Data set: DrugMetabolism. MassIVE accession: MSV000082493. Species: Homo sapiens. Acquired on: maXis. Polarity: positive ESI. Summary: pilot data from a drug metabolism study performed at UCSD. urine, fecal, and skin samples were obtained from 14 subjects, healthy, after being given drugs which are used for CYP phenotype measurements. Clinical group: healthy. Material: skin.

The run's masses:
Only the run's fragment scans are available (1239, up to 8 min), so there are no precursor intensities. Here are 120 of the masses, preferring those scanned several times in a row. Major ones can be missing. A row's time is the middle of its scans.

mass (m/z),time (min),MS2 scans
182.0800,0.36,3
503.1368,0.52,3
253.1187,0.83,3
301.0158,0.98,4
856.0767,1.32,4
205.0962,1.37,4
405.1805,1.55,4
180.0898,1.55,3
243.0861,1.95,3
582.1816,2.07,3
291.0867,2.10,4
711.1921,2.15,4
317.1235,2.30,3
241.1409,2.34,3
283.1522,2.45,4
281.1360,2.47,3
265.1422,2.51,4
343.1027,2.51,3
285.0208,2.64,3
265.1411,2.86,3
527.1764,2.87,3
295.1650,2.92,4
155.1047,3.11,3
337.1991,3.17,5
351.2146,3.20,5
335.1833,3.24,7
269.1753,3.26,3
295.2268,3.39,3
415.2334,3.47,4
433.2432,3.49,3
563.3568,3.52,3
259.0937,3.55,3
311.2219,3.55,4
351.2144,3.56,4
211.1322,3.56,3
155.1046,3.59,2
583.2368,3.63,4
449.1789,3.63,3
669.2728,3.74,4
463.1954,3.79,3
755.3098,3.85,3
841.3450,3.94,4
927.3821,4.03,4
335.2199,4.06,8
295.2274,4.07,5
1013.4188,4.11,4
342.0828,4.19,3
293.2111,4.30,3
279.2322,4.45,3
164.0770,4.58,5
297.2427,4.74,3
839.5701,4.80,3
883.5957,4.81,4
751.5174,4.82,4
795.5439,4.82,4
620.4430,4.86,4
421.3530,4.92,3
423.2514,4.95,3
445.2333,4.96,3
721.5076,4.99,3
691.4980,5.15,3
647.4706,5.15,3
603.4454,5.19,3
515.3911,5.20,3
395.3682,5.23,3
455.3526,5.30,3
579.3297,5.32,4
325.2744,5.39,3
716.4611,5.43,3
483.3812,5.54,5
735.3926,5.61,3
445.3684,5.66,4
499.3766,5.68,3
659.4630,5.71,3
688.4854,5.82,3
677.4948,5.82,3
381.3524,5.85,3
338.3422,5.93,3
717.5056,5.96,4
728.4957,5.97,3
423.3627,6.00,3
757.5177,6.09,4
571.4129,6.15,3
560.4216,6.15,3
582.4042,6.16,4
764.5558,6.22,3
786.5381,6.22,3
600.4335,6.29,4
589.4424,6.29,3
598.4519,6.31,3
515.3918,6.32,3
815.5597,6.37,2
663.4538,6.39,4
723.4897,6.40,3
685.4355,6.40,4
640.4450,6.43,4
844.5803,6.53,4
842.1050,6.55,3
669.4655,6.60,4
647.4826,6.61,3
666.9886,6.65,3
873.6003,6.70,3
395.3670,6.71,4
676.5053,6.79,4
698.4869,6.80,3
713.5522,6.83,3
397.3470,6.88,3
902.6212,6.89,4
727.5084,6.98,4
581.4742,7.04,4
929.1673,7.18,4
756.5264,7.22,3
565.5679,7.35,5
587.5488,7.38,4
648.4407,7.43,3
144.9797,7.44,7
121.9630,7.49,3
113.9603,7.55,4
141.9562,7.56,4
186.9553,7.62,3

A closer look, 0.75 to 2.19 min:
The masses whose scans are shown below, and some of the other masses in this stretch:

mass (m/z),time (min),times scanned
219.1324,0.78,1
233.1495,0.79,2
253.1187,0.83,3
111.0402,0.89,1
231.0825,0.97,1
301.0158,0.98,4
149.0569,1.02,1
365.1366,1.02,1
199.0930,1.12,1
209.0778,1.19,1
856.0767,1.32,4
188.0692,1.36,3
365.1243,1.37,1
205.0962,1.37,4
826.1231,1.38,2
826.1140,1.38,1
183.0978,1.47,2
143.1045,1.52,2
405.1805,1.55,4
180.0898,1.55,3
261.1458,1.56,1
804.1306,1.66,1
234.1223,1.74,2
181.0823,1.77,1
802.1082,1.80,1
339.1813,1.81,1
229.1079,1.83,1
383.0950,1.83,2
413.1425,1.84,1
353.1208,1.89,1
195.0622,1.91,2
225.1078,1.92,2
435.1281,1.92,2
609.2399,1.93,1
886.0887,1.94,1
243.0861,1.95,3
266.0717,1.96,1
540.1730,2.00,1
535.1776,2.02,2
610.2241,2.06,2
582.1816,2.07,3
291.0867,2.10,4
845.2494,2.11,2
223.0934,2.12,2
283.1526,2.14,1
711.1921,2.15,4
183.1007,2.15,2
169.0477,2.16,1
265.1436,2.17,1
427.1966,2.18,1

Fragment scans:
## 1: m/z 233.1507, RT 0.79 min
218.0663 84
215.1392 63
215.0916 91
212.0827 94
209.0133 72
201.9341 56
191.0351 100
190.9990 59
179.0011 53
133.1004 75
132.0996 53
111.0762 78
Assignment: Best ion formula, uncertain: C10H21N2O4+. A better scan would help confirm this.

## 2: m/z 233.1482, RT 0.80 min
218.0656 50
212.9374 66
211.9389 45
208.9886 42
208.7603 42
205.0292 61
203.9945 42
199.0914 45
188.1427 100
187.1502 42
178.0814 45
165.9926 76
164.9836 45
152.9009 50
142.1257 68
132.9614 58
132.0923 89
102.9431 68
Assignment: Best ion formula, uncertain: C10H21N2O4+. A better scan would help confirm this.

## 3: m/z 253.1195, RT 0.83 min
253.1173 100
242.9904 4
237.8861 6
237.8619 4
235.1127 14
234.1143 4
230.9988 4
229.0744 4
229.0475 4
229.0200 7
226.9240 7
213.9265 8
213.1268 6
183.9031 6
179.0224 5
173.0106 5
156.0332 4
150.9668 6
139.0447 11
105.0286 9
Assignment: Best ion formula, uncertain: C12H17N2O4+. A better scan would help confirm this.

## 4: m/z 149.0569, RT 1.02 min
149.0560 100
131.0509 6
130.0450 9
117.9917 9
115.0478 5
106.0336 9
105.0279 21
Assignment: Best ion formula, uncertain: C7H10NaO2+. A better scan would help confirm this.

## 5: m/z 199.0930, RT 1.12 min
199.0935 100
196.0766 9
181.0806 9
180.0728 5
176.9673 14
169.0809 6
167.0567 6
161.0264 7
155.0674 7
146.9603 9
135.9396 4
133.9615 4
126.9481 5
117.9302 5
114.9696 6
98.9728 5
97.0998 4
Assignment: Composition C8H16NaO4+; not identified further. This ion alone may not settle the call.

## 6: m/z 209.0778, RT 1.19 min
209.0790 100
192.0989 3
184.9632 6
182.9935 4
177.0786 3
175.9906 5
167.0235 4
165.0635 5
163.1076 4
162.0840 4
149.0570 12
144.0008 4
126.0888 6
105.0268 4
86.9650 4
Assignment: Best ion formula, uncertain: C9H14NaO4+. A better scan would help confirm this.

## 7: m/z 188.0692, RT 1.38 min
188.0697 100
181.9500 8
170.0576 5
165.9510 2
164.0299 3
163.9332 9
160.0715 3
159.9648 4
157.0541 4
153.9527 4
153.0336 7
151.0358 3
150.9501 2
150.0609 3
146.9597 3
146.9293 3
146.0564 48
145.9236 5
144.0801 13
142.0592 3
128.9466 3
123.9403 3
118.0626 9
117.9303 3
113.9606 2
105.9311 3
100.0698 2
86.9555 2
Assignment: Best ion formula, uncertain: C11H10NO2+.

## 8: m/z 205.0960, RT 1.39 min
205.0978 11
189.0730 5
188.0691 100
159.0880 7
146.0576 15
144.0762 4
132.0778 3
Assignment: Putatively Tryptophan (C11H12N2O2, [M+H]+): NC(Cc1c[nH]c2ccccc12)C(=O)O Ambiguous: O=C(O)CNCc1c[nH]c2ccccc12 fits too.
Peak formulas, by exact mass: 205.0978: C11H13N2O2+ (precursor); 188.0691: C11H10NO2+ (loss of NH3)

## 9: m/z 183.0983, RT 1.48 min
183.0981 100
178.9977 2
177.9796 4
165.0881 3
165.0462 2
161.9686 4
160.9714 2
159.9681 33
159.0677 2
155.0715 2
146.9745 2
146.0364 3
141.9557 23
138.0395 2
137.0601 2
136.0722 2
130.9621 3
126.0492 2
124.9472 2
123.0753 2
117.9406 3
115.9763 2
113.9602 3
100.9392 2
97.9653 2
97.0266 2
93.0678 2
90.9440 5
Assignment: Reads as inorganic or metal-containing ion. A better scan would help confirm this. Confidence 0.78.

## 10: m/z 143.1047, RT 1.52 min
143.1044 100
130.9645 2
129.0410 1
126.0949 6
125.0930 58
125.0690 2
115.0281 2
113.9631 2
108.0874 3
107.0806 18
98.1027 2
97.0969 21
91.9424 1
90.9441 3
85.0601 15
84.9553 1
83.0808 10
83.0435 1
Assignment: Best ion formula, uncertain: C6H16NaO2+. This ion alone may not settle the call.

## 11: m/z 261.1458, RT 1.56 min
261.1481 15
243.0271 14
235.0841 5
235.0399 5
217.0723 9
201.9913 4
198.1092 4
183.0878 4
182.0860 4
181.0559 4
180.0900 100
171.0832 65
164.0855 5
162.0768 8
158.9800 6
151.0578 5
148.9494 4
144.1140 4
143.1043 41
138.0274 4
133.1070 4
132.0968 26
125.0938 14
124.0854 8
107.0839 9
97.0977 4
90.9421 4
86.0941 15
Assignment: [M+H]+ of C11H20N2O5; a weak lead is gamma-Glutamylleucine, CC(C)CC(NC(=O)CCC(N)C(=O)O)C(=O)O or something close to it. Confidence 0.55. Class: Carboxylic acids and derivatives.
Peak formulas, by exact mass: 162.0768: C6H12NO4+ (loss of C5H9NO); 151.0578: C5H11O5+ (loss of C6H10N2); 143.1043: C8H15O2+ (loss of C3H6N2O3); 125.0938: C8H13O+ (loss of C3H8N2O4); 107.0839: C8H11+ (loss of C3H10N2O5)
Chance of each structure for C11H20N2O5 [M+H]+: gamma-Glutamylleucine, CC(C)CC(NC(=O)CCC(N)C(=O)O)C(=O)O, p=0.14; gamma-Glu-Ile, CCC(C)C(NC(=O)CCC(N)C(=O)O)C(=O)O, p=0.10; 2-[[(4S)-4-amino-4-carboxybutanoyl]amino]hexanoic acid, CCCCC(NC(=O)CCC(N)C(=O)O)C(=O)O, p=0.05; other, p=0.71

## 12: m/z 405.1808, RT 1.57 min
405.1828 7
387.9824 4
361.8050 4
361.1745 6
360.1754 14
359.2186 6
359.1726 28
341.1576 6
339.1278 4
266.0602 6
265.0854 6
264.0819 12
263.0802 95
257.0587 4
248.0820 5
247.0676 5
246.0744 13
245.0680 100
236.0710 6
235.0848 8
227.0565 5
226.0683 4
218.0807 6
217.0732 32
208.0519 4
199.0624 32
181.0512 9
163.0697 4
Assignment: Best ion formula, uncertain: C24H25N2O4+. A better scan would help confirm this. Confidence 0.67.
Peak formulas, by exact mass: 405.1828: C24H25N2O4+ (precursor); 359.1726: C23H23N2O2+ (loss of CH2O2); 263.0802: C16H11N2O2+ (loss of C8H14O2); 247.0676: C12H11N2O4+ (loss of C12H14); 246.0744: C13H12NO4+ (loss of C11H13N); 245.0680: C16H9N2O+ (loss of C8H16O3); 236.0710: C15H10NO2+ (loss of C9H15NO2); 235.0848: C15H11N2O+ (loss of C9H14O3); 218.0807: C12H12NO3+ (loss of C12H13NO); 217.0732: C15H9N2+ (loss of C9H16O4)

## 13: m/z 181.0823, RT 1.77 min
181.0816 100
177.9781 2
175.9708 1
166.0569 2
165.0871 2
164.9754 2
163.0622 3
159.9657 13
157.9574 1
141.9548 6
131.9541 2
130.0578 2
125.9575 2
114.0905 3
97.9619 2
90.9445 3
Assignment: Reads as inorganic or metal-containing ion. A better scan would help confirm this. Confidence 0.74.

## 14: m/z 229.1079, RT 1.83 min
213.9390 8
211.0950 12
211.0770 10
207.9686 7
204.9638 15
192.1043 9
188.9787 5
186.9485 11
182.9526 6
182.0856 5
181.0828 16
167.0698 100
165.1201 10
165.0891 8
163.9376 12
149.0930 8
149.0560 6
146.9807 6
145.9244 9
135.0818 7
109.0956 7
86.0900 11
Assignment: Best ion formula, uncertain: C11H17O5+. Confidence 0.61.
Peak formulas, by exact mass: 211.0950: C11H15O4+ (loss of H2O); 167.0698: C9H11O3+ (loss of C2H6O2); 165.0891: C10H13O2+ (loss of CH2O2 + H2O)
Chance of each structure for C11H16O5 [M+H]+: chlamydospordiol, COc1cc(=O)oc(C(C)C(C)O)c1CO, p=0.26; other, p=0.74

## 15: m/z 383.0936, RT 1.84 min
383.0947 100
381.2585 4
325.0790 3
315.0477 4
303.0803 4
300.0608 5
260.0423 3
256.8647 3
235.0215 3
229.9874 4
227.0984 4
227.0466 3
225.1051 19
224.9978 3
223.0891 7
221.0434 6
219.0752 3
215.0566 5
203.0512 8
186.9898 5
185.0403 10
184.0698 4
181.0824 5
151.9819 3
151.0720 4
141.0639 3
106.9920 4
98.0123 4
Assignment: Best ion formula, uncertain: C15H20NaO10+. A better scan would help confirm this.

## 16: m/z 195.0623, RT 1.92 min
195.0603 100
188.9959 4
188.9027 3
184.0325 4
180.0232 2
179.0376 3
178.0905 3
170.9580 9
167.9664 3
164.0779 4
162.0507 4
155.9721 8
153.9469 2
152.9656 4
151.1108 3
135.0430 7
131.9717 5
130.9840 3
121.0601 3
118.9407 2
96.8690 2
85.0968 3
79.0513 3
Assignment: Best ion formula, uncertain: C8H12NaO4+. A better scan would help confirm this.

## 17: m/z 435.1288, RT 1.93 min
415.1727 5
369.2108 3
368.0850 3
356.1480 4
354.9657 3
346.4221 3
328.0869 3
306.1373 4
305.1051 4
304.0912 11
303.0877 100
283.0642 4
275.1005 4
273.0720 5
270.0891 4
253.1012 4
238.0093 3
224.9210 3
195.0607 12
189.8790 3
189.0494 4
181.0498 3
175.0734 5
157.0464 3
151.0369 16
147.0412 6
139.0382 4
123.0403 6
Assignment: Best ion formula, uncertain: C21H23O10+. Confidence 0.69.
Peak formulas, by exact mass: 303.0877: C16H15O6+ (loss of C5H8O4); 273.0720: C15H13O5+ (loss of C6H10O5); 175.0734: C11H11O2+; 151.0369: C8H7O3+; 139.0382: C7H7O3+
Chance of each structure for C21H22O10 [M+H]+: COc1cc(C2Oc3cc(O)cc(O)c3C=C2OC2OCC(O)C(O)C2O)ccc1O, p=0.10; COc1cc(C2Oc3cc(O)cc(O)c3C=C2OC2OC(CO)C(O)C2O)ccc1O, p=0.03; other, p=0.87

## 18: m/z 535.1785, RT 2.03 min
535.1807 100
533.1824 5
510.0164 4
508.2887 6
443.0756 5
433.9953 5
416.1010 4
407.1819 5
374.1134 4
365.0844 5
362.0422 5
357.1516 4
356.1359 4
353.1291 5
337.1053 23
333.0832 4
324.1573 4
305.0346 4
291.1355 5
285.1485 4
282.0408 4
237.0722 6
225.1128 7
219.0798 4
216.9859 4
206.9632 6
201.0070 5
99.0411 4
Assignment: Best ion formula, uncertain: C25H26F3N4O6+. A better scan would help confirm this. Confidence 0.77.
Peak formulas, by exact mass: 535.1807: C25H26F3N4O6+ (precursor); 362.0422: C17H10F2NO6+ (loss of C8H16FN3); 99.0411: C3H6F3+

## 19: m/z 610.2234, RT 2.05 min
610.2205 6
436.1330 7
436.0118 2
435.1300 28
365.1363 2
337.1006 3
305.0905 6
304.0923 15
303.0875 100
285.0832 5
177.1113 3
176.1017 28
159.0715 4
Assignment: Candidate ion formulas, none certain: C25H41NO14P+, score 0.20.

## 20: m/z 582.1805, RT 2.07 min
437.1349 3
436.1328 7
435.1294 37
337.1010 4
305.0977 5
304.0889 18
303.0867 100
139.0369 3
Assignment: Best ion formula, uncertain: C26H32NO14+. Confidence 0.58.
Peak formulas, by exact mass: 303.0867: C16H15O6+

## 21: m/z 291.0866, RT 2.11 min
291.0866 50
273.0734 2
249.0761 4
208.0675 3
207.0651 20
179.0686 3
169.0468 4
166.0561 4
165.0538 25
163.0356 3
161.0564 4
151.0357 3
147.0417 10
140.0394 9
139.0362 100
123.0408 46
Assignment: Composition C15H15O6+; not identified further. A better scan would help confirm this. Some main peaks are unassigned, so the spectrum may be mixed.

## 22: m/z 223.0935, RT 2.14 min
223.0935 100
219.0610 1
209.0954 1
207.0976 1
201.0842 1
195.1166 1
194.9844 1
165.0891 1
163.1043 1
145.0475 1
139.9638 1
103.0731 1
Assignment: Best ion formula, uncertain: C10H16NaO4+. A better scan would help confirm this.

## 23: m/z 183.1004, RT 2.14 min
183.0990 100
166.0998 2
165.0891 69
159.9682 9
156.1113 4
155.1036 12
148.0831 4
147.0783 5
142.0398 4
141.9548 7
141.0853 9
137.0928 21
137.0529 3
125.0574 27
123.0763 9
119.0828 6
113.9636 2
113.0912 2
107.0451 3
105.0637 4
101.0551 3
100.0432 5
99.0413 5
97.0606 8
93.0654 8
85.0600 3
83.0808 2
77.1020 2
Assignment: Best ion formula, uncertain: C10H15O3+.

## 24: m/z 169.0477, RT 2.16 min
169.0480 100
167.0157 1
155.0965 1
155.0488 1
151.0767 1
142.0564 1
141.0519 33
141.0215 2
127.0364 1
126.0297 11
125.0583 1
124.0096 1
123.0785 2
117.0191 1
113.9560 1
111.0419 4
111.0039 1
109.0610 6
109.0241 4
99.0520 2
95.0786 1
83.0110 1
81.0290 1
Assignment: Composition C8H9O4+; not identified further. A better scan would help confirm this.

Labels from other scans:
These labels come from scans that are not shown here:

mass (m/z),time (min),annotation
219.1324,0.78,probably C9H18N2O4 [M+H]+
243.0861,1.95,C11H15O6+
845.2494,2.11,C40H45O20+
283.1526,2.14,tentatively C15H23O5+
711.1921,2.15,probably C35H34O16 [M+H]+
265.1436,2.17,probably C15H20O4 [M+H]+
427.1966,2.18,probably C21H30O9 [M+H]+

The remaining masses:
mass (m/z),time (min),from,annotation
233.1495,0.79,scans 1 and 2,tentatively C10H21N2O4+
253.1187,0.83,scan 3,tentatively C12H17N2O4+
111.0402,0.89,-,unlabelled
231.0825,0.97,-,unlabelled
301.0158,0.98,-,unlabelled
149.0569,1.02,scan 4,tentatively C7H10NaO2+
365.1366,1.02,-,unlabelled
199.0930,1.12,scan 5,probably C8H16NaO4+
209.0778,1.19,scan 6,tentatively C9H14NaO4+
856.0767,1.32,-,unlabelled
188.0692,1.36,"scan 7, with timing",probably [M+H-NH3]+ of the molecule that gives 205.0962 (putatively Tryptophan or an isomer)
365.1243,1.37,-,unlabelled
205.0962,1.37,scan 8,"putatively Tryptophan or an isomer, C11H12N2O2 [M+H]+"
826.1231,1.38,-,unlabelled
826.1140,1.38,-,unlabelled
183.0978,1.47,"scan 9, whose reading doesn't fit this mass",unlabelled
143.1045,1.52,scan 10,tentatively C6H16NaO2+
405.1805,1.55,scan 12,tentatively C24H25N2O4+
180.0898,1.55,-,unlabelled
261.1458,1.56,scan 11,"tentatively gamma-Glutamylleucine or an isomer, C11H20N2O5 [M+H]+"
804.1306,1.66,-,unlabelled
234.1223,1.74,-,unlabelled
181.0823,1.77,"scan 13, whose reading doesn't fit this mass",unlabelled
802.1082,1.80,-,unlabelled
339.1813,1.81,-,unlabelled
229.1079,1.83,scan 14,tentatively C11H17O5+
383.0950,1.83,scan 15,tentatively C15H20NaO10+
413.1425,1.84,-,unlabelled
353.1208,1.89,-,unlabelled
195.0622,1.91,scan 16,tentatively C8H12NaO4+
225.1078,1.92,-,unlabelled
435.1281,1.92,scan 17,tentatively C21H23O10+
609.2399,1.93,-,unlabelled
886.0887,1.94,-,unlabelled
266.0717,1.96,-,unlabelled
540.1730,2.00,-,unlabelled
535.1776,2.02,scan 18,tentatively C25H26F3N4O6+
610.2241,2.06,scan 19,unlabelled
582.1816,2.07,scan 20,tentatively C26H32NO14+
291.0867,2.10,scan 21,probably C15H15O6+ (the spectrum may be mixed)
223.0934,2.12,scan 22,tentatively C10H16NaO4+
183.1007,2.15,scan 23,tentatively C10H15O3+
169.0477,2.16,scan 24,probably C8H9O4+

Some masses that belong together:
- At 1.37 min, 2 masses probably come from one molecule, putatively Tryptophan or an isomer (C11H12N2O2): 205.0962 [M+H]+ and 188.0692 [M+H-NH3]+.